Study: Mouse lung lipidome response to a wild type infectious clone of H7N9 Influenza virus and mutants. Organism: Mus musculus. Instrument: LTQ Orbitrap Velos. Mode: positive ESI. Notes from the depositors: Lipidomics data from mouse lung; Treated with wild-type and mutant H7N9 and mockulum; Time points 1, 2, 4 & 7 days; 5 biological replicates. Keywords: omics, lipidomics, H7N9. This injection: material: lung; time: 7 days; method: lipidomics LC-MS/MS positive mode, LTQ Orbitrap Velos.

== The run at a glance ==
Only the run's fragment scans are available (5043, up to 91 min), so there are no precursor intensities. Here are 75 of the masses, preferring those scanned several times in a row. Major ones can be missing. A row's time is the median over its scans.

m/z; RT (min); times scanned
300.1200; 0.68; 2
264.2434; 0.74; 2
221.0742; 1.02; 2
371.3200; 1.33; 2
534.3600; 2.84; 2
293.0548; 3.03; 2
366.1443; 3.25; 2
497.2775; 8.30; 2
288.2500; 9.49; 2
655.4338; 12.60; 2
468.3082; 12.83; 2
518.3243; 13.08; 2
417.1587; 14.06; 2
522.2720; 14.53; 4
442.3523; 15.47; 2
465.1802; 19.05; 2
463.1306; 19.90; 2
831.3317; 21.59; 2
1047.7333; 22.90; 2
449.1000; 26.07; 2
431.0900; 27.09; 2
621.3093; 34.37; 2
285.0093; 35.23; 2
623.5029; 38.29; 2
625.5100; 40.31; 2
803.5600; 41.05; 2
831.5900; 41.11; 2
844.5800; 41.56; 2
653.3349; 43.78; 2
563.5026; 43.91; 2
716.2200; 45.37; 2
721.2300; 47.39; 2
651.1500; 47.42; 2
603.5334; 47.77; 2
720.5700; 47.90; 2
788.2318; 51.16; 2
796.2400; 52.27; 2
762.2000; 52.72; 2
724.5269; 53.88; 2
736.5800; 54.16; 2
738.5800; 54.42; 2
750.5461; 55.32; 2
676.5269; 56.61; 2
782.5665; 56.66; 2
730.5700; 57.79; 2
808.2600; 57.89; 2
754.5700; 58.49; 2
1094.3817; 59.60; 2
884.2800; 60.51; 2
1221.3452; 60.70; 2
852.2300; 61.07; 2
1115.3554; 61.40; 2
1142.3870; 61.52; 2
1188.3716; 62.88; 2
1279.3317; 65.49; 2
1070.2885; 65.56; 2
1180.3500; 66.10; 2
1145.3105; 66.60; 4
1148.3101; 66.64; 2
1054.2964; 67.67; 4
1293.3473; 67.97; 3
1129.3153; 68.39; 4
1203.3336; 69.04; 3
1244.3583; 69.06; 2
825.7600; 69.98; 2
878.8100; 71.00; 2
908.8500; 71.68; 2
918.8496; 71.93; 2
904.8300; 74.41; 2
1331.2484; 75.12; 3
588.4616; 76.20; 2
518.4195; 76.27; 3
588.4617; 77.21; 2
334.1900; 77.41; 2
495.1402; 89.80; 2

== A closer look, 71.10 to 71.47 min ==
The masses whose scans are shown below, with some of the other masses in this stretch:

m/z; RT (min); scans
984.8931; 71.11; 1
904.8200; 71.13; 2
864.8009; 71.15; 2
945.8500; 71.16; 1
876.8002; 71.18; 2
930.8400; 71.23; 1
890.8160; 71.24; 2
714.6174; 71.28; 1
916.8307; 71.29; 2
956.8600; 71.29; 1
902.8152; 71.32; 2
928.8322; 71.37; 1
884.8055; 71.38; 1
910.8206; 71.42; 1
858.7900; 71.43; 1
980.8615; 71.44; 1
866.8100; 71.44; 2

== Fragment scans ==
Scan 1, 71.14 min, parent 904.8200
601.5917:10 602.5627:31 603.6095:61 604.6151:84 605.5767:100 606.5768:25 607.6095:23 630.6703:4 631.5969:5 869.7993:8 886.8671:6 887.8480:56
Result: Best ion formula, uncertain: C57H108NO6+. The selected precursor is its M+2 isotope peak.

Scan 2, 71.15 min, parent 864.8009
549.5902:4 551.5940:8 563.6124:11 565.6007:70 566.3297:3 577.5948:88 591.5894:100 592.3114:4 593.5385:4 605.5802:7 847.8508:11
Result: Ion formula C54H106NO6+; adduct and structure open. A better scan would help confirm this.

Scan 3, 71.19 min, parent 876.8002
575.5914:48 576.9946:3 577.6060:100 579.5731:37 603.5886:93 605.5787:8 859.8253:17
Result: Ion formula C55H106NO6+; adduct and structure open. A better scan would help confirm this.

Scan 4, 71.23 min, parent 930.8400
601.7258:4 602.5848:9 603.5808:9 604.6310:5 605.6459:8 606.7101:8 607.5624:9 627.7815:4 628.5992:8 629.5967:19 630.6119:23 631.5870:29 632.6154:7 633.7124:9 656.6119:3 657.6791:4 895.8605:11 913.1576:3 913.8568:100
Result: Ion formula C59H110NO6+; adduct and structure open. The selected precursor is its M+2 isotope peak.

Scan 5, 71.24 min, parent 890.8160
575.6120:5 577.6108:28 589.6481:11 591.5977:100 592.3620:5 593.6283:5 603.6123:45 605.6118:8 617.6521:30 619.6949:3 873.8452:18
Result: Ion formula C56H108NO6+; adduct and structure open. A better scan would help confirm this.

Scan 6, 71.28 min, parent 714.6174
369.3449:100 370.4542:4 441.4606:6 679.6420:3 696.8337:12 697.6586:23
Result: Best ion formula, uncertain: C49H80NO2+. Much of the strong signal is not assigned to this ion.

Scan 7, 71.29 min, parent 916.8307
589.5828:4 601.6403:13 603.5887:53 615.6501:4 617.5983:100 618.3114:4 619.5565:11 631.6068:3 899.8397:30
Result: Best ion formula, uncertain: C58H110NO6+.

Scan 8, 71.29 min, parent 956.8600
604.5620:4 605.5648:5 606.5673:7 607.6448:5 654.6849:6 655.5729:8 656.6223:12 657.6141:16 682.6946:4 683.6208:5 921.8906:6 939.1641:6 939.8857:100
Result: Best ion formula, uncertain: C61H114NO6+. Much of the strong signal is not assigned to this ion.

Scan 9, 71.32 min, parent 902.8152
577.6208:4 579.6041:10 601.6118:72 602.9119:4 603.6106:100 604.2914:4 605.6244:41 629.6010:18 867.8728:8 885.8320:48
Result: C57H108NO6+; most likely C57H104O6 as [M+NH4]+. No structure assigned.
Peaks:
m/z 603.6106 C41H79O2+
m/z 605.6244 C41H81O2+

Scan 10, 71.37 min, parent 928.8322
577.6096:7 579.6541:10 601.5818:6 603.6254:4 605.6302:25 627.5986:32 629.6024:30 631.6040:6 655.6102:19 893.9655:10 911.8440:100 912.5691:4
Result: Best ion formula, uncertain: C59H110NO6+.

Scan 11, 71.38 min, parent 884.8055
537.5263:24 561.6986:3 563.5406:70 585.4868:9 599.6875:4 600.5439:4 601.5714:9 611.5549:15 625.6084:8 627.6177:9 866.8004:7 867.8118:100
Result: Best ion formula, uncertain: C57H106NO5+.

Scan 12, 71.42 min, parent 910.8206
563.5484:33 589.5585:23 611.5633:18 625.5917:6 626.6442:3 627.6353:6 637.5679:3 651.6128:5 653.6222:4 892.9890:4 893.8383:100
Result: Best ion formula, uncertain: C59H108NO5+. A better scan would help confirm this.

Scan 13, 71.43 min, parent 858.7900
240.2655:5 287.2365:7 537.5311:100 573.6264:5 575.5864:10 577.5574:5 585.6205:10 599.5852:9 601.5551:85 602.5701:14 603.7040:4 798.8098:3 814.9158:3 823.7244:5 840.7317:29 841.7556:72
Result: Best ion formula, uncertain: C55H104NO5+.

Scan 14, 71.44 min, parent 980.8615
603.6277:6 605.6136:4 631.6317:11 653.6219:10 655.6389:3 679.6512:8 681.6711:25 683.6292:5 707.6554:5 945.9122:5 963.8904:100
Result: Ion formula C63H114NO6+; adduct and structure open. A better scan would help confirm this. Much of the strong signal is not assigned to this ion.

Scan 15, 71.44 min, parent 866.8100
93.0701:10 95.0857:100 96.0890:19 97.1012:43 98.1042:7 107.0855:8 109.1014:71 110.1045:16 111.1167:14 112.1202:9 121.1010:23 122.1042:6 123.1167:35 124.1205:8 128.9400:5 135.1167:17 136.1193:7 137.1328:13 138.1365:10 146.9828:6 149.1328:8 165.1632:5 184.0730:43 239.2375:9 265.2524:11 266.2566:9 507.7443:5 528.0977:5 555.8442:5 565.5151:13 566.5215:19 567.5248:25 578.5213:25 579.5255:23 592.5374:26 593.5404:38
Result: Small ions: 149.1328 C11H17+, 137.1328 C10H17+, 135.1167 C10H15+, 123.1167 C9H15+, 121.1010 C9H13+, 111.1167 C8H15+, 109.1014 C8H13+, 107.0855 C8H11+, 97.1012 C7H13+, 95.0857 C7H11+, 93.0701 C7H9+. Formula: undetermined. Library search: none.

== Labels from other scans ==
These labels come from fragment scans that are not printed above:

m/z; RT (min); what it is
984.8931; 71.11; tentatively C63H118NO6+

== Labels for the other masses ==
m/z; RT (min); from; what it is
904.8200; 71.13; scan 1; perhaps an isotope peak of C57H108NO6+
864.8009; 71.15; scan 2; probably C54H106NO6+
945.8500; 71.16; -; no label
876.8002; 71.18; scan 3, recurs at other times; probably C55H106NO6+ (perhaps background, or a peak's tail)
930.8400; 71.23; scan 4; perhaps an isotope peak of C59H110NO6+
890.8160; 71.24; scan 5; probably C56H108NO6+
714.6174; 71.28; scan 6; tentatively C49H80NO2+ (the spectrum may be mixed)
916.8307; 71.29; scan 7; tentatively C58H110NO6+
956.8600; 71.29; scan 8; tentatively C61H114NO6+ (the spectrum may be mixed)
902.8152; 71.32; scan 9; probably C57H104O6 [M+NH4]+
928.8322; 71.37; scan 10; tentatively C59H110NO6+
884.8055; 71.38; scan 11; tentatively C57H106NO5+
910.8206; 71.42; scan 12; tentatively C59H108NO5+
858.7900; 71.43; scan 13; tentatively C55H104NO5+
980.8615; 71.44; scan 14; probably C63H114NO6+ (the spectrum may be mixed)
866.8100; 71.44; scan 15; no label